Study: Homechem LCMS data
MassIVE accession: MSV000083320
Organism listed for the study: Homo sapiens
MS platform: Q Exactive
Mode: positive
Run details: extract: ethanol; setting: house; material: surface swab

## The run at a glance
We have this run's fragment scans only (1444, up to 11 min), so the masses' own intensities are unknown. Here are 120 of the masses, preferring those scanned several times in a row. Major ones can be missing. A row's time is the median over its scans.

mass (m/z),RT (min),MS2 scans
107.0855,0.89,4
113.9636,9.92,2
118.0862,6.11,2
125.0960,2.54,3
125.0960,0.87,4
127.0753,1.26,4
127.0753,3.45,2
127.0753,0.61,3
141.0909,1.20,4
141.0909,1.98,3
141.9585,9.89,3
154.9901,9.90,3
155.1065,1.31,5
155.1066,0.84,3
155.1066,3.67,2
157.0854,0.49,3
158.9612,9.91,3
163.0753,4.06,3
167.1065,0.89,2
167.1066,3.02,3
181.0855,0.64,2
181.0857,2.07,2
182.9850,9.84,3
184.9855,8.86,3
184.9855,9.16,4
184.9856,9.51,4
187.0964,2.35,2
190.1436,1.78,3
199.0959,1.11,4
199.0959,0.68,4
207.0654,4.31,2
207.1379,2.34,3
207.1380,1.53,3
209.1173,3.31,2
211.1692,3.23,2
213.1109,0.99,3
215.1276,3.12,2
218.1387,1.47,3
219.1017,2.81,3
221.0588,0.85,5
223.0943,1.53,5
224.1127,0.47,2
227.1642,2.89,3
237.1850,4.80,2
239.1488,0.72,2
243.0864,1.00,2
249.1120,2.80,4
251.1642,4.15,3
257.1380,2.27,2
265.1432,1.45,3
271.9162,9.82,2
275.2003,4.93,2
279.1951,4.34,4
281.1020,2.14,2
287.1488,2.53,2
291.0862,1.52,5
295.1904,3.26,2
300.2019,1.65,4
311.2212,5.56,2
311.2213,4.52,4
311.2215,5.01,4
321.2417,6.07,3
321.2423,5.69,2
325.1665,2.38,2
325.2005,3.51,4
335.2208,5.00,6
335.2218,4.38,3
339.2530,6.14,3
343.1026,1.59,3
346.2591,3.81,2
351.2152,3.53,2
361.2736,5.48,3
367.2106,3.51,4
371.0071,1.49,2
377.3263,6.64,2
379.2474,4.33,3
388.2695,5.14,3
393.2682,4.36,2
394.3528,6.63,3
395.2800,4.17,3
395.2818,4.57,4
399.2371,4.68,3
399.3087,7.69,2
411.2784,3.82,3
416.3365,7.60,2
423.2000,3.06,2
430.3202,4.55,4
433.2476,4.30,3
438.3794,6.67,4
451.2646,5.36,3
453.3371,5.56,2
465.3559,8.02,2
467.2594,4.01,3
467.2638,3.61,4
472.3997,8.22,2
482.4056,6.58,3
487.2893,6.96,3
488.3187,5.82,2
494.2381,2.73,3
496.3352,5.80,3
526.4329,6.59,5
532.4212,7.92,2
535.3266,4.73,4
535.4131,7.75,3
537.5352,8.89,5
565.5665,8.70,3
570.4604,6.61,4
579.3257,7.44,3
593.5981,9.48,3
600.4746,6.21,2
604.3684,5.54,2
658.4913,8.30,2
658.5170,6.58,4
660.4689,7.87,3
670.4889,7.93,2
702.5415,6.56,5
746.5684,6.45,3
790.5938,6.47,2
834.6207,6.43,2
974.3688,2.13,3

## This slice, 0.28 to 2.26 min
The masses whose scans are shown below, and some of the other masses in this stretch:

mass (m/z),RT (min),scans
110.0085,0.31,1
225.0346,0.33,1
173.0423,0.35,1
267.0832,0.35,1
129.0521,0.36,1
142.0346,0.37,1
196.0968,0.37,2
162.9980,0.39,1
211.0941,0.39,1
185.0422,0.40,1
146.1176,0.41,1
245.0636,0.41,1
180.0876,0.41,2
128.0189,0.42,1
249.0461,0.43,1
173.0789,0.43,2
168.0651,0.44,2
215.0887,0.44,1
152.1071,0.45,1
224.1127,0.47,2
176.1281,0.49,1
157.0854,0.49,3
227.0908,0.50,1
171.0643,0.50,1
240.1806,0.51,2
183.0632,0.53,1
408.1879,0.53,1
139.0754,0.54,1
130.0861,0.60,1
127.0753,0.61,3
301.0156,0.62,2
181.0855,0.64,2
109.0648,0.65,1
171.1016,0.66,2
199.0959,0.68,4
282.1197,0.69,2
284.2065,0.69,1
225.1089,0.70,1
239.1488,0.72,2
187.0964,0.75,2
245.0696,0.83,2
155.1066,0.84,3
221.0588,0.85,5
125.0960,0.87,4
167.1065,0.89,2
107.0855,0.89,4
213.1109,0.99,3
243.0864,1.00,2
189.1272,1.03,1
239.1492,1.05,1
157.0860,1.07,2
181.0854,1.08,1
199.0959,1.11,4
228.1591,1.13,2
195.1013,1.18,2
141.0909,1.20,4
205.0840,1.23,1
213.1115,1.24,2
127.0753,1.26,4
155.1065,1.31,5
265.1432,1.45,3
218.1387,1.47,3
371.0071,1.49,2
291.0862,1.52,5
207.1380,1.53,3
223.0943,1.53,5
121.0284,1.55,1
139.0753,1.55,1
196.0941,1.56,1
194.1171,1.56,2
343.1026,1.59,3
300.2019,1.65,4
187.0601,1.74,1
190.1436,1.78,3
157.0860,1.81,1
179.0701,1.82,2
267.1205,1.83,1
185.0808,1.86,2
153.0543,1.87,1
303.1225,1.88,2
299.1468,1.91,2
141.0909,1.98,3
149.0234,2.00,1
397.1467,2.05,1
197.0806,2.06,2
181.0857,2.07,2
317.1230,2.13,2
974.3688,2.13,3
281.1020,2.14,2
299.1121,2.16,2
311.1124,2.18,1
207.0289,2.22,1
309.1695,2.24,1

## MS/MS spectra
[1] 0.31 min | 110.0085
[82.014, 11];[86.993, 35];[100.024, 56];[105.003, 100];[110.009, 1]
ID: Probably not a sample metabolite as such: magnesium adduct ion, MgC3H4NO2+.

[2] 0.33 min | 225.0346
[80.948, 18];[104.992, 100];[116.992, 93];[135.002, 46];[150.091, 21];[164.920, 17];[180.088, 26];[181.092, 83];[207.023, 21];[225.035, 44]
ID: Losses from the precursor: H2O to 207.023. No confident formula. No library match.

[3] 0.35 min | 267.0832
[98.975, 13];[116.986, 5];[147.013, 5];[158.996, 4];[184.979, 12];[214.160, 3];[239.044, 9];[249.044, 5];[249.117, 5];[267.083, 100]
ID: Ion formula probably C11H16NaO6+. Another ion of the same compound would help confirm this.

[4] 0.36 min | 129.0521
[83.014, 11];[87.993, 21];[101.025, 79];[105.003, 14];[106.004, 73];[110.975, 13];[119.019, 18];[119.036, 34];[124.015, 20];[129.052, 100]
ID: No confident formula. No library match.

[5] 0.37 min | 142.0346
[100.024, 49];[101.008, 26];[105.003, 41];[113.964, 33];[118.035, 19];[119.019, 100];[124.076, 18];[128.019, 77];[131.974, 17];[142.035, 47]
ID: Probably not a sample metabolite as such: magnesium adduct ion, MgC4H8NO3+.

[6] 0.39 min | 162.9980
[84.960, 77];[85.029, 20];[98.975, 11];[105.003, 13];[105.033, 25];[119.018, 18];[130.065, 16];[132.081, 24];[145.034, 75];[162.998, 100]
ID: Reads as inorganic or metal-containing ion. A better scan would help confirm this.

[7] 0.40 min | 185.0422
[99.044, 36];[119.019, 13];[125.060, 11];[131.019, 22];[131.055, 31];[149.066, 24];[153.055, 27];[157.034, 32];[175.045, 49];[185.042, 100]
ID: Ion formula probably C6H10NaO5+. Another ion of the same compound would help confirm this.

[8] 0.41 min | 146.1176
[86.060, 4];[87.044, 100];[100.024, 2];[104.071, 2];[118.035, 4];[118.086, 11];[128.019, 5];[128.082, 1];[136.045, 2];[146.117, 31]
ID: The ion is C7H16NO2+. Class: Carboxylic acids and derivatives.
Annotated peaks: 87.044 = C4H7O2+; 118.086 = C5H12NO2+; 146.117 = precursor

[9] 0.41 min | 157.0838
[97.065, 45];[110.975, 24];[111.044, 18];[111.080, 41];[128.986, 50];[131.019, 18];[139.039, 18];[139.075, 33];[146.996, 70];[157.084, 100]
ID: By mass alone: 111.044 C6H7O2+. No confident formula. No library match.

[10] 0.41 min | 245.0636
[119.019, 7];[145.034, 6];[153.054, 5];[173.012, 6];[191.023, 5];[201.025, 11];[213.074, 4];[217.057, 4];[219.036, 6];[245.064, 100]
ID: By mass alone: 153.054 C8H9O3+. No confident formula. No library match.

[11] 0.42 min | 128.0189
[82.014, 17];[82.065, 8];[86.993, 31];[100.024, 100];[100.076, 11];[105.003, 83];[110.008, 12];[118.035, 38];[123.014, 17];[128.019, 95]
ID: Probably not a sample metabolite as such: magnesium adduct ion, MgC3H6NO3+.

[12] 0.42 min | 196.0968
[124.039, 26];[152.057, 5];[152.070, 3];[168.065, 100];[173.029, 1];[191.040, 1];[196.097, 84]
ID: Ion C10H14NO3+, likely [M]+ of C10H14NO3; structure open.
Chance of each structure for C10H14NO3 [M]+: 17% CCOC(=O)c1ccc[n+](CCO)c1 (in silico); 4% CCOC(=O)c1cc[n+](CCO)cc1 (in silico); 79% not listed
Annotated peaks: 124.039 = C6H6NO2+; 168.065 = C8H10NO3+; 196.097 = precursor

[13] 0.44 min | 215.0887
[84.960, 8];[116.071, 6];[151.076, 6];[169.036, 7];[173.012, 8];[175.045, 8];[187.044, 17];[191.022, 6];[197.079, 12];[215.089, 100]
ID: Ion formula probably C8H16NaO5+. This spectrum alone may not be enough to confirm it.

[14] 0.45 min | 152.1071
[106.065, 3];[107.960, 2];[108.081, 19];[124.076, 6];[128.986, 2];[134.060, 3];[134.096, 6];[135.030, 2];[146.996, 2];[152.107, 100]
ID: Ion C9H14NO+, likely [M+H]+ of C9H13NO; structure open.
Annotated peaks: 106.065 = C7H8N+; 108.081 = C7H10N+; 124.076 = C7H10NO+; 134.096 = C9H12N+; 152.107 = precursor

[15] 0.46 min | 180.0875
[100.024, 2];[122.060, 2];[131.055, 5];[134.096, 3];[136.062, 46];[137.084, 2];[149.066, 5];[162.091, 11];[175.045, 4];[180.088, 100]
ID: Ion formula probably C7H10N5O+.
Chance of each structure for C7H9N5O [M+H]+: 29% 2-(6-aminopurin-9-yl)ethanol, Nc1ncnc2c1ncn2CCO; 11% 2-(6-imino-7H-purin-1-yl)ethanol, N=c1c2[nH]cnc2ncn1CCO; 60% not listed
Annotated peaks: 136.062 = C5H6N5+; 180.088 = precursor

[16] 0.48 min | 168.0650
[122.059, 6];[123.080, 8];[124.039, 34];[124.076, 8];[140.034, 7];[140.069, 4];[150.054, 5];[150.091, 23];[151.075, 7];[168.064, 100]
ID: The ion is C8H10NO3+. A better scan would help confirm this.
Chance of each structure for C8H9NO3 [M+H]+: 8% 2-hydroxyethyl pyridine-3-carboxylate, O=C(OCCO)c1cccnc1; 5% 3-Carboxylato-1-(2-hydroxyethyl)pyridinium, O=C([O-])c1ccc[n+](CCO)c1; 87% not listed
Annotated peaks: 122.059 = C7H8NO+; 124.039 = C6H6NO2+; 124.076 = C7H10NO+; 140.034 = C6H6NO3+; 150.054 = C8H8NO2+; 168.064 = precursor

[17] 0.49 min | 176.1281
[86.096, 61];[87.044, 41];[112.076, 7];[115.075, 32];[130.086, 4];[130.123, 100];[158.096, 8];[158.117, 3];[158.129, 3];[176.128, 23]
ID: Ion C8H18NO3+, likely [M+H]+ of C8H17NO3; structure open. Class: Carboxylic acids and derivatives.
Annotated peaks: 86.096 = C5H12N+; 87.044 = C4H7O2+; 112.076 = C6H10NO+; 115.075 = C6H11O2+; 130.123 = C7H16NO+; 176.128 = precursor

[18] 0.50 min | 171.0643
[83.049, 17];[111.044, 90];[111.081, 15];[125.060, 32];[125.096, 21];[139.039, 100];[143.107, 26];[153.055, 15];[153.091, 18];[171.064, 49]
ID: Ion C8H11O4+, likely [M+H]+ of C8H10O4; structure open.
Annotated peaks: 83.049 = C5H7O+; 111.044 = C6H7O2+; 125.060 = C7H9O2+; 139.039 = C7H7O3+; 153.055 = C8H9O3+; 171.064 = precursor

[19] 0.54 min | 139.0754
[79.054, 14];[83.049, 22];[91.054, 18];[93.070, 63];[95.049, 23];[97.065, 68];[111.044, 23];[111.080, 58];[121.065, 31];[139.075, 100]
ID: The ion is C8H11O2+.
Annotated peaks: 79.054 = C6H7+; 83.049 = C5H7O+; 91.054 = C7H7+; 93.070 = C7H9+; 95.049 = C6H7O+; 97.065 = C6H9O+; 111.044 = C6H7O2+; 111.080 = C7H11O+; 121.065 = C8H9O+; 139.075 = precursor

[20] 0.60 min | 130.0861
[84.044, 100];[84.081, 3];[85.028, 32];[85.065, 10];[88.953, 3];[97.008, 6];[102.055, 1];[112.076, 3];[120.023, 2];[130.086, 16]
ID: The ion is C6H12NO2+.
Annotated peaks: 84.044 = C4H6NO+; 85.028 = C4H5O2+; 85.065 = C5H9O+; 130.086 = precursor

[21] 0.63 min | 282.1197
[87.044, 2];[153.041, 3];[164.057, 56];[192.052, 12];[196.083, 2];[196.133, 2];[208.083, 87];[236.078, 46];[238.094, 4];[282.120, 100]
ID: Ion C11H16N5O4+, likely [M+H]+ of C11H15N5O4; structure open. Class: Imidazopyrimidines.
Annotated peaks: 164.057 = C6H6N5O+; 192.052 = C7H6N5O2+; 208.083 = C8H10N5O2+; 236.078 = C9H10N5O3+; 238.094 = C9H12N5O3+; 282.120 = precursor

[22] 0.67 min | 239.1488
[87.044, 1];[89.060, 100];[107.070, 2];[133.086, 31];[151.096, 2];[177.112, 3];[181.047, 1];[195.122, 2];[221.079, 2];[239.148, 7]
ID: The ion is C10H23O6+. Class: Organooxygen compounds. May be an in-source fragment.
Annotated peaks: 89.060 = C4H9O2+; 133.086 = C6H13O3+; 239.148 = precursor

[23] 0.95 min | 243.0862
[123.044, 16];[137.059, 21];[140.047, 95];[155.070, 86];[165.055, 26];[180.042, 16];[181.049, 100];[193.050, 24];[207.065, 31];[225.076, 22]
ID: Ion C11H15O6+, likely [M+H]+ of C11H14O6; structure open. Class: Organooxygen compounds.
Chance of each structure for C11H14O6 [M+H]+: 48% 2,3-dihydroxy-1-(4-hydroxy-3,5-dimethoxyphenyl)propan-1-one, COc1cc(C(=O)C(O)CO)cc(OC)c1O; 4% methyl 2-hydroxy-2-(4-hydroxy-3,5-dimethoxyphenyl)acetate, COC(=O)C(O)c1cc(OC)c(O)c(OC)c1; 48% not listed
Annotated peaks: 123.044 = C7H7O2+; 137.059 = C8H9O2+; 140.047 = C7H8O3+•; 155.070 = C8H11O3+; 165.055 = C9H9O3+; 180.042 = C9H8O4+•; 181.049 = C9H9O4+; 193.050 = C10H9O4+; 207.065 = C11H11O4+; 225.076 = C11H13O5+

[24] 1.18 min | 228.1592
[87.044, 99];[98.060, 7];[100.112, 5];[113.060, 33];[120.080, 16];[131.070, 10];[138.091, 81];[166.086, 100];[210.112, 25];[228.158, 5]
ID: The ion is C12H22NO3+.
Annotated peaks: 87.044 = C4H7O2+; 98.060 = C5H8NO+; 100.112 = C6H14N+; 113.060 = C6H9O2+; 120.080 = C8H10N+; 131.070 = C6H11O3+; 138.091 = C8H12NO+; 166.086 = C9H12NO2+; 228.158 = precursor

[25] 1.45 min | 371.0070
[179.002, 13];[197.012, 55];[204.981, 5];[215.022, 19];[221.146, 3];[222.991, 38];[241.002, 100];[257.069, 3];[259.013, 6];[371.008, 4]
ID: Reads as metal adduct ion.

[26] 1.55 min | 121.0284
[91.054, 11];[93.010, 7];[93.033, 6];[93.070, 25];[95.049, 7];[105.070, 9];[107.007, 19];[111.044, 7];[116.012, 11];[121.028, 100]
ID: The ion is C7H5O2+. Another ion of the same compound would help confirm this.

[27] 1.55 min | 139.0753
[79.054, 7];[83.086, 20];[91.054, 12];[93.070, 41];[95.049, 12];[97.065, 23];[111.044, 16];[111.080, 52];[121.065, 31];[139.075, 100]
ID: The ion is C8H11O2+.
Annotated peaks: 79.054 = C6H7+; 83.086 = C6H11+; 91.054 = C7H7+; 93.070 = C7H9+; 95.049 = C6H7O+; 97.065 = C6H9O+; 111.044 = C6H7O2+; 111.080 = C7H11O+; 121.065 = C8H9O+; 139.075 = precursor

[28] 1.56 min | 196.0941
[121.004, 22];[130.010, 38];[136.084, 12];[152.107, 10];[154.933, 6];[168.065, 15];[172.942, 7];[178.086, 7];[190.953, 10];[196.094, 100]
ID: The ion is C8H15NNaO3+. Another ion of the same compound would help confirm this.

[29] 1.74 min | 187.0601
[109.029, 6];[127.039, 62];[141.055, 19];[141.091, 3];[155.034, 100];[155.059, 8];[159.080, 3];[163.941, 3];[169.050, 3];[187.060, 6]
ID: Ion C8H11O5+, likely [M+H]+ of C8H10O5; structure open.
Chance of each structure for C8H10O5 [M+H]+: 8% 5,6-dimethoxybenzene-1,2,4-triol, COc1c(O)cc(O)c(O)c1OC; 7% 3,6-dimethoxybenzene-1,2,4-triol, COc1cc(O)c(OC)c(O)c1O (in silico); 4% 2,4-dimethoxybenzene-1,3,5-triol, COc1c(O)cc(O)c(OC)c1O; 4% 4R-Talactone B, COC(=O)CC1=C(O)C(=O)OC1C; 77% not listed
Annotated peaks: 109.029 = C6H5O2+; 127.039 = C6H7O3+; 141.055 = C7H9O3+; 155.034 = C7H7O4+; 187.060 = precursor

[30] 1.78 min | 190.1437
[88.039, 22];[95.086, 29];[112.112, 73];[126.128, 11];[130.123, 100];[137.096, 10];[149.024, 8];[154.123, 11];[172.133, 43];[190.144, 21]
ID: Ion C9H20NO3+, likely [M+H]+ of C9H19NO3; structure open. Class: Carboxylic acids and derivatives.
Chance of each structure for C9H19NO3 [M+H]+: 19% CCCCCC(O)C(N)CC(=O)O (in silico); 3% CCCCC(O)CC(N)CC(=O)O (in silico); 78% not listed
Annotated peaks: 88.039 = C3H6NO2+; 95.086 = C7H11+; 112.112 = C7H14N+; 126.128 = C8H16N+; 130.123 = C7H16NO+; 137.096 = C9H13O+; 154.123 = C9H16NO+; 172.133 = C9H18NO2+; 190.144 = precursor

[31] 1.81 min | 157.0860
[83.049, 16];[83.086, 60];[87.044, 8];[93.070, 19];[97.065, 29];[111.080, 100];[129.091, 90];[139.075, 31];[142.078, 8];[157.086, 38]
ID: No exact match. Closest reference: 3,4-dihydroxyphenylglycol, OCC(O)c1ccc(O)c(O)c1 ([M+H-H2O]+ 153.0546), shifted by +4.0313 (+H4). That gives C8H13O3+. The formula is firmer than the structure.
Annotated peaks: 83.049 = C5H7O+; 83.086 = C6H11+; 93.070 = C7H9+; 97.065 = C6H9O+; 111.080 = C7H11O+; 129.091 = C7H13O2+; 139.075 = C8H11O2+; 157.086 = precursor

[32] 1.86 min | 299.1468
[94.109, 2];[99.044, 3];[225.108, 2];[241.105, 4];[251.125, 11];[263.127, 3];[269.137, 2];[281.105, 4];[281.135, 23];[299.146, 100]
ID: Ion C13H24NaO6+, likely [M+Na]+ of C13H24O6; structure open.
Annotated peaks: 99.044 = C5H7O2+; 241.105 = C10H18NaO5+; 251.125 = C12H20NaO4+; 269.137 = C12H22NaO5+; 281.135 = C13H22NaO5+; 299.146 = precursor

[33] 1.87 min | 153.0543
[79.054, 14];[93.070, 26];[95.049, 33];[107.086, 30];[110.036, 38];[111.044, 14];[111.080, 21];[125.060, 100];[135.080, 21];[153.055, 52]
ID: The ion is C8H9O3+. May be an in-source fragment.
Annotated peaks: 79.054 = C6H7+; 95.049 = C6H7O+; 110.036 = C6H6O2+•; 111.044 = C6H7O2+; 125.060 = C7H9O2+; 153.055 = precursor

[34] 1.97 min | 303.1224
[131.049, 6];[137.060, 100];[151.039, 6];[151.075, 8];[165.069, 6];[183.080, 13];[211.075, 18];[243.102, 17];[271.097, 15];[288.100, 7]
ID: The ion is C17H19O5+.
Annotated peaks: 131.049 = C9H7O+; 137.060 = C8H9O2+; 151.039 = C8H7O3+; 151.075 = C9H11O2+; 165.069 = C13H9+; 183.080 = C13H11O+; 211.075 = C14H11O2+; 243.102 = C15H15O3+; 271.097 = C16H15O4+

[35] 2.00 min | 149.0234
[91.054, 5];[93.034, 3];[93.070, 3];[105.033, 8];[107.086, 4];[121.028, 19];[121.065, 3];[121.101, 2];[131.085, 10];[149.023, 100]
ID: The ion is C8H5O3+. May be an in-source fragment.
Annotated peaks: 93.034 = C6H5O+; 105.033 = C7H5O+; 121.028 = C7H5O2+; 149.023 = precursor

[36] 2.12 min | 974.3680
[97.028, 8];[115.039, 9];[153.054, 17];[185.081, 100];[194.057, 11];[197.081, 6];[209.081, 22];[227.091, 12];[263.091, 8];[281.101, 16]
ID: Ion formula probably C40H64NO26+.
Annotated peaks: 97.028 = C5H5O2+; 115.039 = C5H7O3+; 153.054 = C8H9O3+; 185.081 = C9H13O4+; 194.057 = C10H10O4+•; 197.081 = C10H13O4+; 209.081 = C11H13O4+; 227.091 = C11H15O5+; 263.091 = C14H15O5+; 281.101 = C14H17O6+

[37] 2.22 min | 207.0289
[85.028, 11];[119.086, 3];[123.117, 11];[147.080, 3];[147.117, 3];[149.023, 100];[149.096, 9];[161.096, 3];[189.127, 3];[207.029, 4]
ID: By mass alone: 85.028 C4H5O2+. Ranked ion formulas (unconfirmed): C10H7O5+ 0.38. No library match.

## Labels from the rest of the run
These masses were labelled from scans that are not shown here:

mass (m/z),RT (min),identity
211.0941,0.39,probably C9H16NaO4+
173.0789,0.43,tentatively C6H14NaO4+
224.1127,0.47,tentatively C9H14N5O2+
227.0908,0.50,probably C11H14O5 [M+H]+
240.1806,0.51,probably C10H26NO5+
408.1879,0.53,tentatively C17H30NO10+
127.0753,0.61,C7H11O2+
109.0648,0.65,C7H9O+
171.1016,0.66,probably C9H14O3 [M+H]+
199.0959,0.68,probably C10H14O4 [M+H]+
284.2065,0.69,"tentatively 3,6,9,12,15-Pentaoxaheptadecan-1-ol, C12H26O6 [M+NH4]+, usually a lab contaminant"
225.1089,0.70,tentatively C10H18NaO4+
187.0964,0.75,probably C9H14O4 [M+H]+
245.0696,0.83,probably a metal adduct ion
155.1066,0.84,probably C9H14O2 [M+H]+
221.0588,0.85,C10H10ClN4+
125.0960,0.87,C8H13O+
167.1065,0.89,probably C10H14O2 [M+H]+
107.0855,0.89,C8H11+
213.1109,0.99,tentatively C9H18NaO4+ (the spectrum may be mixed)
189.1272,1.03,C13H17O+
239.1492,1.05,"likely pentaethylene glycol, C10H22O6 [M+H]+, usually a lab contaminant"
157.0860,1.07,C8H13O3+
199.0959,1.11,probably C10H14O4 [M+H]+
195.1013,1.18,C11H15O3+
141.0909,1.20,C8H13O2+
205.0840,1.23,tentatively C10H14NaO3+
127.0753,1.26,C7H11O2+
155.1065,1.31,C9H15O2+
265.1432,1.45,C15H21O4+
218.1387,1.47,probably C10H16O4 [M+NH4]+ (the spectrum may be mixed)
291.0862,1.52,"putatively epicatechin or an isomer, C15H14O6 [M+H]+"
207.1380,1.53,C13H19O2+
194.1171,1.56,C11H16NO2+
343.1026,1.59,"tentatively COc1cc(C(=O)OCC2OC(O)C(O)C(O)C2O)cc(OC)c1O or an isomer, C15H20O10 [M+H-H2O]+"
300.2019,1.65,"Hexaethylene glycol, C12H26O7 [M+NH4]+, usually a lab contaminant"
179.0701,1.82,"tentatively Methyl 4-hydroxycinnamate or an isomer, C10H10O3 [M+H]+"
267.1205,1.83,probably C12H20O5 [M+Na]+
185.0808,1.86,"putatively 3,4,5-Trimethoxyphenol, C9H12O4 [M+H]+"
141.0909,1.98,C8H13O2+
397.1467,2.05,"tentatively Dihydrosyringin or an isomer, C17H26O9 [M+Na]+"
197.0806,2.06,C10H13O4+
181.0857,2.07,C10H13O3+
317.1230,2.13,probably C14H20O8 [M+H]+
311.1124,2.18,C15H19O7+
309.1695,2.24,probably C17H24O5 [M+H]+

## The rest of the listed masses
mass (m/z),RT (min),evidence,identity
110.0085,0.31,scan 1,probably a magnesium adduct ion
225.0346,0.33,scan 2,unknown
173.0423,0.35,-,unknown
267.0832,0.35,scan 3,tentatively C11H16NaO6+
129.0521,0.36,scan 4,unknown
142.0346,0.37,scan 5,probably a magnesium adduct ion
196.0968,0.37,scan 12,probably C10H14NO3 [M]+
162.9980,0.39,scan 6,probably an inorganic or metal-containing ion
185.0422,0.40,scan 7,tentatively C6H10NaO5+
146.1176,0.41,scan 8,C7H16NO2+
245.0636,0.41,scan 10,unknown
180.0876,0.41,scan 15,tentatively C7H10N5O+
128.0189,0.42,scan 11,probably a magnesium adduct ion
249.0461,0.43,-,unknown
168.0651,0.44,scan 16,probably C8H10NO3+
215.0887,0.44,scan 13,tentatively C8H16NaO5+
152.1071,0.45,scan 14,probably C9H13NO [M+H]+
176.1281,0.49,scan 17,probably C8H17NO3 [M+H]+
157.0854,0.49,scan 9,unknown
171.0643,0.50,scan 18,probably C8H10O4 [M+H]+
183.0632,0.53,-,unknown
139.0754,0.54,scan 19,C8H11O2+
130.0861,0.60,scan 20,C6H12NO2+
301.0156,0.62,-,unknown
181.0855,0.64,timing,probably [M+H-H2O]+ of the molecule that gives 199.0959 (C10H14O4)
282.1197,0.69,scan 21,probably C11H15N5O4 [M+H]+
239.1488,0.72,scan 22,C10H23O6+
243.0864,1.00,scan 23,probably C11H14O6 [M+H]+
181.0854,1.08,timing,probably [M+H-H2O]+ of the molecule that gives 199.0959 (C10H14O4)
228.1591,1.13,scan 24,C12H22NO3+
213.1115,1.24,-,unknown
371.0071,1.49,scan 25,probably a metal adduct ion
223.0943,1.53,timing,probably [M+Na]+ of the molecule that gives 218.1387 (C10H16O4)
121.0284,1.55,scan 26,probably C7H5O2+
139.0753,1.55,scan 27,C8H11O2+
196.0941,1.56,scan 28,probably C8H15NNaO3+
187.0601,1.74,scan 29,probably C8H10O5 [M+H]+
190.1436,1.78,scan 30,probably C9H19NO3 [M+H]+
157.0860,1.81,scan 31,C8H13O3+
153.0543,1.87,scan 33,C8H9O3+
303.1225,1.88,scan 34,C17H19O5+
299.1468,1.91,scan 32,probably C13H24O6 [M+Na]+
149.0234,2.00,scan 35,C8H5O3+
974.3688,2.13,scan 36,tentatively C40H64NO26+
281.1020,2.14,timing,probably [M+H-2H2O]+ of the molecule that gives 317.1230 (C14H20O8)
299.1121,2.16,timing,probably [M+H-H2O]+ of the molecule that gives 317.1230 (C14H20O8)
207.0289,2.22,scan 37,unknown

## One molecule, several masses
- At 0.68 min, 2 masses probably come from one molecule, C10H14O4: 199.0959 [M+H]+ and 181.0855 [M+H-H2O]+.
- At 1.11 min, 2 masses probably come from one molecule, C10H14O4: 199.0959 [M+H]+ and 181.0854 [M+H-H2O]+.
- At 1.47 min, 2 masses probably come from one molecule, C10H16O4: 218.1387 [M+NH4]+ and 223.0943 [M+Na]+.
- At 2.13 min, 3 masses probably come from one molecule, C14H20O8: 317.1230 [M+H]+, 299.1121 [M+H-H2O]+ and 281.1020 [M+H-2H2O]+.